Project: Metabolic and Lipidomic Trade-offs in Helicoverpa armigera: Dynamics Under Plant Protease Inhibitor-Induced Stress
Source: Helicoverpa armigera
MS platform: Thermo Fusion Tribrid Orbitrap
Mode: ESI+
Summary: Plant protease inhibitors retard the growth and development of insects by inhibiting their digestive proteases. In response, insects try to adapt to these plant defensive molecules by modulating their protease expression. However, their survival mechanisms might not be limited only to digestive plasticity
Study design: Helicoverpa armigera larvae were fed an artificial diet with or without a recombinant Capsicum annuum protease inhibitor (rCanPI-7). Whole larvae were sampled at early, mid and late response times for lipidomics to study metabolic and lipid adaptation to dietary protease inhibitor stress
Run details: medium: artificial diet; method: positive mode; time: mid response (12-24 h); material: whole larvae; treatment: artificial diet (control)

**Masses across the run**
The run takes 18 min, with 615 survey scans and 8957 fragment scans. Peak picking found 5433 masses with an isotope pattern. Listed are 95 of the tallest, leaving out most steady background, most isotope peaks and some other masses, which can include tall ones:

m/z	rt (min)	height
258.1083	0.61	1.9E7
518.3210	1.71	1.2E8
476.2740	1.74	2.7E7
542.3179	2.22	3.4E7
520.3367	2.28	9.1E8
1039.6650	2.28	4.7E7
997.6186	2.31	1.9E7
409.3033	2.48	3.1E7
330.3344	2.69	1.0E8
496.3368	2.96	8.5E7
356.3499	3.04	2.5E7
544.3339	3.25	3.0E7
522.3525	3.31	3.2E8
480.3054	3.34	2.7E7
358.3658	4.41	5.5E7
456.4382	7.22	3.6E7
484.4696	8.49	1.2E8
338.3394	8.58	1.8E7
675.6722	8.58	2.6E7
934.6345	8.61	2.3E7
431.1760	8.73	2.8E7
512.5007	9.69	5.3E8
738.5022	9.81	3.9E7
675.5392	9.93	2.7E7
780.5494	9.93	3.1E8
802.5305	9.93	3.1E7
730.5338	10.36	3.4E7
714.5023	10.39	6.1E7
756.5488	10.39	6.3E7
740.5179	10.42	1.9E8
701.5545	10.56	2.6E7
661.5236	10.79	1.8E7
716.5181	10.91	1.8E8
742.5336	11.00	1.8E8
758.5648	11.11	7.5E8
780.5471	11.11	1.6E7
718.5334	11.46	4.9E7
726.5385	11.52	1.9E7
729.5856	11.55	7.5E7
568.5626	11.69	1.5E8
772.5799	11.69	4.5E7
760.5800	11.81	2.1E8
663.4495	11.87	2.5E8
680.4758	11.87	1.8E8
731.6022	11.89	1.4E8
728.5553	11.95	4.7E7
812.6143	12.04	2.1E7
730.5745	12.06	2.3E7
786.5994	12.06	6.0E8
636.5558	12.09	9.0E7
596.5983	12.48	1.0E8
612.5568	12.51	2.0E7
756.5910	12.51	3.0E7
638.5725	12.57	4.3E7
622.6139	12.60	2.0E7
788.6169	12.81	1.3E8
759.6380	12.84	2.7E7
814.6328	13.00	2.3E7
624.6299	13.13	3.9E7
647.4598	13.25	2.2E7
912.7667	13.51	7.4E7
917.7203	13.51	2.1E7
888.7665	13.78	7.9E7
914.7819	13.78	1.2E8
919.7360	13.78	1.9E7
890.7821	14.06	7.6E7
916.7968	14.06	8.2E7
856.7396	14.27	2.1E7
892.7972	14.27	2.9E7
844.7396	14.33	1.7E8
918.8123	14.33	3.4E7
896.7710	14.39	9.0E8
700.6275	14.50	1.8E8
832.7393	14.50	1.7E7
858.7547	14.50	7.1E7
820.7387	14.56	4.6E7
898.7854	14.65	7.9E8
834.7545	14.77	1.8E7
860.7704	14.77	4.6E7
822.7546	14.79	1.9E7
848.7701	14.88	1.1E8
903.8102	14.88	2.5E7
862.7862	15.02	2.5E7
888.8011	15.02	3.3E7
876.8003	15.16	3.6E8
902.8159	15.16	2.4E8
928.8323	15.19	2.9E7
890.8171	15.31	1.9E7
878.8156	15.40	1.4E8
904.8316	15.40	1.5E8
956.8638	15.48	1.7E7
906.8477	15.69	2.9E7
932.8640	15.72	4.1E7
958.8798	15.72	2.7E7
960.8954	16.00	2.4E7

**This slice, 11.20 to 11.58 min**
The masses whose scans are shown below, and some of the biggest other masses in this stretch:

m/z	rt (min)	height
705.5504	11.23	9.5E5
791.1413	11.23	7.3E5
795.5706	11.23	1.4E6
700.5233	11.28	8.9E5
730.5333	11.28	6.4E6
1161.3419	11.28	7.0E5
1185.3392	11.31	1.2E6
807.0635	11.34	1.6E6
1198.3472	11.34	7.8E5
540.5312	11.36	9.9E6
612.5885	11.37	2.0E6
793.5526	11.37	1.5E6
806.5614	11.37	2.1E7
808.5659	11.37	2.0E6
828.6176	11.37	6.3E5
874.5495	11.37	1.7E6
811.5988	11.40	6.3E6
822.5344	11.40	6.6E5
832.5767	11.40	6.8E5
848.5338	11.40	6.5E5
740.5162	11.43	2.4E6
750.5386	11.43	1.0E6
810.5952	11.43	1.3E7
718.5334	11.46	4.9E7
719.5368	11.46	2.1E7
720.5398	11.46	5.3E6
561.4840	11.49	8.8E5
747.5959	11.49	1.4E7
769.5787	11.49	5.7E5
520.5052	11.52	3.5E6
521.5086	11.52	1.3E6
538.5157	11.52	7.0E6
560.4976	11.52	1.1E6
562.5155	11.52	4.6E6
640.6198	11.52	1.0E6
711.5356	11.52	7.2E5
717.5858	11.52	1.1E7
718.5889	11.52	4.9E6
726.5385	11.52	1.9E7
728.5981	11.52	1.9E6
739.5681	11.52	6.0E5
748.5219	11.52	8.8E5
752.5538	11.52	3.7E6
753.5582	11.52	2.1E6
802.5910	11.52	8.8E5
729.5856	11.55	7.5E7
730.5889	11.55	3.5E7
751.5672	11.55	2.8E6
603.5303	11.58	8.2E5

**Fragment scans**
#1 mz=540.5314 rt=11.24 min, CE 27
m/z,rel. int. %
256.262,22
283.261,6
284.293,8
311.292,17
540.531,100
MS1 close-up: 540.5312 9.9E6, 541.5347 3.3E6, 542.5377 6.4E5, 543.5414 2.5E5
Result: Ion formula C34H70NO3+; adduct and structure open. Confidence 0.99.
Peaks:
m/z 256.262 C16H34NO+
m/z 283.261 C18H35O2+
m/z 284.293 C18H38NO+
m/z 311.292 C20H39O2+
m/z 540.531 C34H70NO3+ precursor

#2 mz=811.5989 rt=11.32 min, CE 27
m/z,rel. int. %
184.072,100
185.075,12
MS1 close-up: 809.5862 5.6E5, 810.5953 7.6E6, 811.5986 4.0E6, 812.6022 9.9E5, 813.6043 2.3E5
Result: Likely the lipid PC 38:4 (C46H84NO8P, [M+H]+). The selected precursor is its M+1 isotope peak. Confidence 0.89.

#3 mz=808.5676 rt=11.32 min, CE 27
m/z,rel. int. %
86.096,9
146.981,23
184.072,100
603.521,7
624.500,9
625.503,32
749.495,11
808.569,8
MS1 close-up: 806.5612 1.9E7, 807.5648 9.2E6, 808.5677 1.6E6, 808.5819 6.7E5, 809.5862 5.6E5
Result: Tentative composition C42H83NO11P+. This spectrum alone may not be enough to confirm it. Confidence 0.76.
Candidates for C42H82NO11P [M+H]+, with the chance of each:
CCCCCCCCCCCCCCCC(=O)OCC(COP(=O)([O-])OCC[N+](C)(C)C)OC(=O)CCCCCCCC1OOC(CCCCCCCC)O1 0.24
none of these 0.76
Peaks:
m/z 86.096 C5H12N+
m/z 184.072 C5H15NO4P+
m/z 749.495 C39H74O11P+ loss of C3H9N
m/z 808.569 C42H83NO11P+ precursor

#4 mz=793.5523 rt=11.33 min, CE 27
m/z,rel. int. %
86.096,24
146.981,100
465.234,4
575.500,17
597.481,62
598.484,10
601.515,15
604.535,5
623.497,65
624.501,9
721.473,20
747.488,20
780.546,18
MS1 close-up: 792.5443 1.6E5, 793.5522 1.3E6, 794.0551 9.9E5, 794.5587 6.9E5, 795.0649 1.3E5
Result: Reads as multiply charged ion. Another ion of the same compound would help confirm this. Confidence 0.90.

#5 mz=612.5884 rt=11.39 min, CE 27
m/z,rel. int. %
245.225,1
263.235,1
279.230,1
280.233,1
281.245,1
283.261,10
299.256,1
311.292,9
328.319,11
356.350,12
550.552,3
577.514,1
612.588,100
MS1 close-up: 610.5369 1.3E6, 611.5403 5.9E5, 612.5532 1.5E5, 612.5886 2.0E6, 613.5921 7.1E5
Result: Ion formula C38H78NO4+; adduct and structure open. Confidence 0.94.
Peaks:
m/z 245.225 C18H29+
m/z 263.235 C18H31O+
m/z 279.230 C18H31O2+
m/z 281.245 C18H33O2+
m/z 283.261 C18H35O2+
m/z 299.256 C18H35O3+
m/z 311.292 C20H39O2+
m/z 328.319 C20H42NO2+
m/z 356.350 C22H46NO2+
m/z 550.552 C36H72NO2+ loss of C2H6O2
m/z 612.588 C38H78NO4+ precursor

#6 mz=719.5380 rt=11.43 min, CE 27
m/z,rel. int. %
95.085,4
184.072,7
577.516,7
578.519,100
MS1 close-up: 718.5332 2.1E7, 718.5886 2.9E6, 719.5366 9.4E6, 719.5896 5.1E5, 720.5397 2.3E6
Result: Tentative composition C39H77NO8P+. Confidence 0.87. Class: Glycerophospholipids. The selected precursor is its M+1 isotope peak.

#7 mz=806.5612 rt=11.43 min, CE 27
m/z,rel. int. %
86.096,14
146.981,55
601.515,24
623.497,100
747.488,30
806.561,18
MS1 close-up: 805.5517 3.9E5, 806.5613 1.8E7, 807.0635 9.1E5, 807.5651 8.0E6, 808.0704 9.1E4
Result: Tentative composition C44H82NNaO8P+. Confidence 0.63. Class: Glycerophospholipids.
Peaks:
m/z 86.096 C5H12N+
m/z 146.981 C2H5NaO4P+
m/z 747.488 C41H73NaO8P+ loss of C3H9N
m/z 806.561 C44H82NNaO8P+ precursor

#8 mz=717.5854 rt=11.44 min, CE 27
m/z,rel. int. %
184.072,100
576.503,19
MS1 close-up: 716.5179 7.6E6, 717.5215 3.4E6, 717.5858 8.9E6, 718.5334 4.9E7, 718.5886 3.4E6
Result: [M+H]+ of SM 35:1;O2, C40H81N2O6P (rule-based lipid annotation).
Peaks:
m/z 184.072 C5H15NO4P+

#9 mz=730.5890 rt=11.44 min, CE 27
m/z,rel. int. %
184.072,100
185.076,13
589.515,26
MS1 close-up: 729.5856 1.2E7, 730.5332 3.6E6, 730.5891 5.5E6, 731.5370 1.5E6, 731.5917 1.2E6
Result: Likely the lipid SM 36:2;O2 (C41H81N2O6P, [M+H]+). The selected precursor is its M+1 isotope peak. Confidence 0.86.

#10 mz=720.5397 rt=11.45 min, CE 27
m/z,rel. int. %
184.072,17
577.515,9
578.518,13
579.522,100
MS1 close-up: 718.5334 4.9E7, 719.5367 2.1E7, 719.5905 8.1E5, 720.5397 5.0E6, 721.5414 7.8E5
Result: Formula candidates: C42H74NO8+, score 0.29. Neutral losses: C2H8NO4P to 579.522.

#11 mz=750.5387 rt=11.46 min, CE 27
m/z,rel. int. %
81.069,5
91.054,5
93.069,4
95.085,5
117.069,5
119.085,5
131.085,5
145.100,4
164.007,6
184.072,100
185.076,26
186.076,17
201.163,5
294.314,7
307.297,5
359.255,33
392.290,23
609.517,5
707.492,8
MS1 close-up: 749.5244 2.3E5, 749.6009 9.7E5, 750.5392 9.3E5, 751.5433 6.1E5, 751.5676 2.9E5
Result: Ion formula C41H78NNaO7P+; adduct and structure open. Confidence 0.97. Class: Glycerophospholipids. Another ion of the same compound would help confirm this.
Peaks:
m/z 81.069 C6H9+
m/z 91.054 C7H7+
m/z 93.069 C7H9+
m/z 95.085 C7H11+
m/z 117.069 C9H9+
m/z 119.085 C9H11+
m/z 131.085 C10H11+
m/z 145.100 C11H13+
m/z 164.007 C2H8NNaO4P+
m/z 201.163 C15H21+
m/z 294.314 C20H40N+
m/z 609.517 C39H70NaO3+ loss of C2H8NO4P
m/z 707.492 C39H73NaO7P+ loss of C2H5N

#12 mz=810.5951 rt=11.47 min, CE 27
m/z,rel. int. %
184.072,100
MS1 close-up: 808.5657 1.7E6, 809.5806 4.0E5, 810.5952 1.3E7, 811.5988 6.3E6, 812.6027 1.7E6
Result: Ion C46H85NO8P+, likely [M+H]+ of C46H84NO8P; structure open. Confidence 0.96. Class: Glycerophospholipids.
Peaks:
m/z 184.072 C5H15NO4P+

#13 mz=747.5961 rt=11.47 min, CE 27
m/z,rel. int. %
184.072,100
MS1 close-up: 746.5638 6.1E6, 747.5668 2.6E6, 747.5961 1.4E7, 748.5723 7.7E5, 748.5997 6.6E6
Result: Tentative composition C41H82N2O7P+. The selected precursor is its M+2 isotope peak. Confidence 0.55.

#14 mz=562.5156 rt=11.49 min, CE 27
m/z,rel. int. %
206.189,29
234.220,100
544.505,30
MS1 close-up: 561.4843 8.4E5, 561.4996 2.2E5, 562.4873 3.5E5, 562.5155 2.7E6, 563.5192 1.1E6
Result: Tentatively the lipid Cer 36:3;O2 (C36H67NO3, [M+H]+). Confidence 0.67.
Peaks:
m/z 206.189 C14H24N+
m/z 234.220 C16H28N+
m/z 544.505 C36H66NO2+ loss of H2O

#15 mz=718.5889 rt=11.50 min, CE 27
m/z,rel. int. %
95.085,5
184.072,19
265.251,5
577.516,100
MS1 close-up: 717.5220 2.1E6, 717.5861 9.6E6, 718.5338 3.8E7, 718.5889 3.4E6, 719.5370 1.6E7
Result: Tentative composition C40H82N2O6P+. The selected precursor is its M+1 isotope peak. The spectrum may be mixed.

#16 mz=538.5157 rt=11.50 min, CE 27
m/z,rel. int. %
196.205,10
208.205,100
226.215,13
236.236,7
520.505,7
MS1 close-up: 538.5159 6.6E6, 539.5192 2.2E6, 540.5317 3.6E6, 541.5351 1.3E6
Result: Tentatively the lipid Cer 34:1;O2 (C34H67NO3, [M+H]+). Confidence 0.70.
Peaks:
m/z 196.205 C13H26N+
m/z 208.205 C14H26N+
m/z 226.215 C14H28NO+
m/z 236.236 C16H30N+
m/z 520.505 C34H66NO2+ loss of H2O

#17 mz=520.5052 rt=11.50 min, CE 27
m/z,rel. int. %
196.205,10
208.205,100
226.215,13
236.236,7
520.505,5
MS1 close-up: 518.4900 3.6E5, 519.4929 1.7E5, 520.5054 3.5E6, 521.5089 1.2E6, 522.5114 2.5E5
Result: Elutes with scan 16, and the two masses fit one molecule, C34H67NO3, as [M+H]+ there and [M+H-H2O]+ here. Likely the lipid Cer 34:1;O2 (C34H67NO3, [M+H-H2O]+). Confidence 0.78.
Peaks:
m/z 196.205 C13H26N+
m/z 208.205 C14H26N+
m/z 226.215 C14H28NO+
m/z 236.236 C16H30N+
m/z 520.505 C34H66NO2+ precursor

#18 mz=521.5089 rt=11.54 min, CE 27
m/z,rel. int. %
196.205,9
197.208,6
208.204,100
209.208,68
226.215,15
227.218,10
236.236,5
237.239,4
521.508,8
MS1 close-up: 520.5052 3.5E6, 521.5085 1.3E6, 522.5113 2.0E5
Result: Likely the lipid Cer 34:1;O2 (C34H67NO3, [M+H-H2O]+). The selected precursor is its M+1 isotope peak. Confidence 0.70.

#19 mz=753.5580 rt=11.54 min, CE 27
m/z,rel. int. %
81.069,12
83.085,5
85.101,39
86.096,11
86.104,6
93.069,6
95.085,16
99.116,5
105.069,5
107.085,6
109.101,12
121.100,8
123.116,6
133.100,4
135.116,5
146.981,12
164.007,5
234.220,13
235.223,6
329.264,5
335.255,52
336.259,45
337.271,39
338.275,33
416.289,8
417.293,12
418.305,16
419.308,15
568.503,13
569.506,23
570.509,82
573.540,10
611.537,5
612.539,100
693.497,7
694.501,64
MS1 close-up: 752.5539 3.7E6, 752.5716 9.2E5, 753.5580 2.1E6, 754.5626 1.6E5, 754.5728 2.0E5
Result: Neutral losses: C2H8NO4P to 612.539. Low-mass fragments fit 86.096 C5H12N+, 85.101 C6H13+.

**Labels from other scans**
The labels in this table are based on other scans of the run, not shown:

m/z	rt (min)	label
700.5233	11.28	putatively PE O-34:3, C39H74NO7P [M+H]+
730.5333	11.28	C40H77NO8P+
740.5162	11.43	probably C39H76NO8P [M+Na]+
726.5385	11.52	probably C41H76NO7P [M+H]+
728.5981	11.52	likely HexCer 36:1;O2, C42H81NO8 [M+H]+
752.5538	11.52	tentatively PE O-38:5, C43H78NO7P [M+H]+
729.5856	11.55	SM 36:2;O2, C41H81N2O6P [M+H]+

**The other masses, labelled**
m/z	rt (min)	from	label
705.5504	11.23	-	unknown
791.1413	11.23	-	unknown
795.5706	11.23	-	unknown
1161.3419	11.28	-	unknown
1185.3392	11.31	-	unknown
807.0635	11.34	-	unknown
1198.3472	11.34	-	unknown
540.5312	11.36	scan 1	C34H70NO3+
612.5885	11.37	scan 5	C38H78NO4+
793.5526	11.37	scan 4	probably a multiply charged ion
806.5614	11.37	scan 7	tentatively C44H82NNaO8P+
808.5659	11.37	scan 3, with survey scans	probably an isotope peak of 806.5614, and not the ion that its scan alone suggests
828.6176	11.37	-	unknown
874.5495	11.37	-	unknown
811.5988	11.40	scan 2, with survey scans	probably an isotope peak of 810.5952
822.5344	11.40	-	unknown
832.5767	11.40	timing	probably [M+Na]+ of the molecule that gives 810.5952 (C46H84NO8P)
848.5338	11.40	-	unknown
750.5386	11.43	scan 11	probably C41H78NNaO7P+
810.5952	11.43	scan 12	probably C46H84NO8P [M+H]+
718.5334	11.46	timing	probably [M+H]+ of the molecule that gives 740.5162 (C39H76NO8P)
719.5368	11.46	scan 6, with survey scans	probably an isotope peak of 718.5334
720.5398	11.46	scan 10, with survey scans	probably an isotope peak of 718.5334
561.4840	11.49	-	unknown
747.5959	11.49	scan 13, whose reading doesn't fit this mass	unknown
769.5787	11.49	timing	probably [M+NH4]+ of the molecule that gives 752.5538 (tentatively PE O-38:5)
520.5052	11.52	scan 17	likely Cer 34:1;O2, C34H67NO3 [M+H-H2O]+
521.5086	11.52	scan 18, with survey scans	probably an isotope peak of 520.5052
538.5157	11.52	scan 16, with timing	probably [M+H]+ of the molecule that gives 520.5052 (likely Cer 34:1;O2)
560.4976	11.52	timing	probably [M+Na]+ of the molecule that gives 520.5052 (likely Cer 34:1;O2)
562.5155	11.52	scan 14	tentatively Cer 36:3;O2, C36H67NO3 [M+H]+
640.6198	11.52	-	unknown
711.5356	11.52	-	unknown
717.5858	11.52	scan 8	SM 35:1;O2, C40H81N2O6P [M+H]+
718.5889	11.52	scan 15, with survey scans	probably an isotope peak of 717.5858
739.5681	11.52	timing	probably [M+Na]+ of the molecule that gives 717.5858 (SM 35:1;O2)
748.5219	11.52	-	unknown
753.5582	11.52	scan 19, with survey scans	probably an isotope peak of 752.5538
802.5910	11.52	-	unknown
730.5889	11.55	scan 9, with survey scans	probably an isotope peak of 729.5856
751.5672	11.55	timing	probably [M+Na]+ of the molecule that gives 729.5856 (SM 36:2;O2)
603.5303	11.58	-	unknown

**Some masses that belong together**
- At 11.43 min, 2 masses probably come from one molecule, C46H84NO8P: 810.5952 [M+H]+ and 832.5767 [M+Na]+.
- At 11.43 min, 2 masses probably come from one molecule, C39H76NO8P: 740.5162 [M+Na]+ and 718.5334 [M+H]+.
- At 11.52 min, 2 masses probably come from one molecule, SM 35:1;O2 (C40H81N2O6P): 717.5858 [M+H]+ and 739.5681 [M+Na]+.
- At 11.52 min, 3 masses probably come from one molecule, likely Cer 34:1;O2 (C34H67NO3): 520.5052 [M+H-H2O]+, 538.5157 [M+H]+ and 560.4976 [M+Na]+.
- At 11.52 min, 2 masses probably come from one molecule, tentatively PE O-38:5 (C43H78NO7P): 752.5538 [M+H]+ and 769.5787 [M+NH4]+.
- At 11.55 min, 2 masses probably come from one molecule, SM 36:2;O2 (C41H81N2O6P): 729.5856 [M+H]+ and 751.5672 [M+Na]+.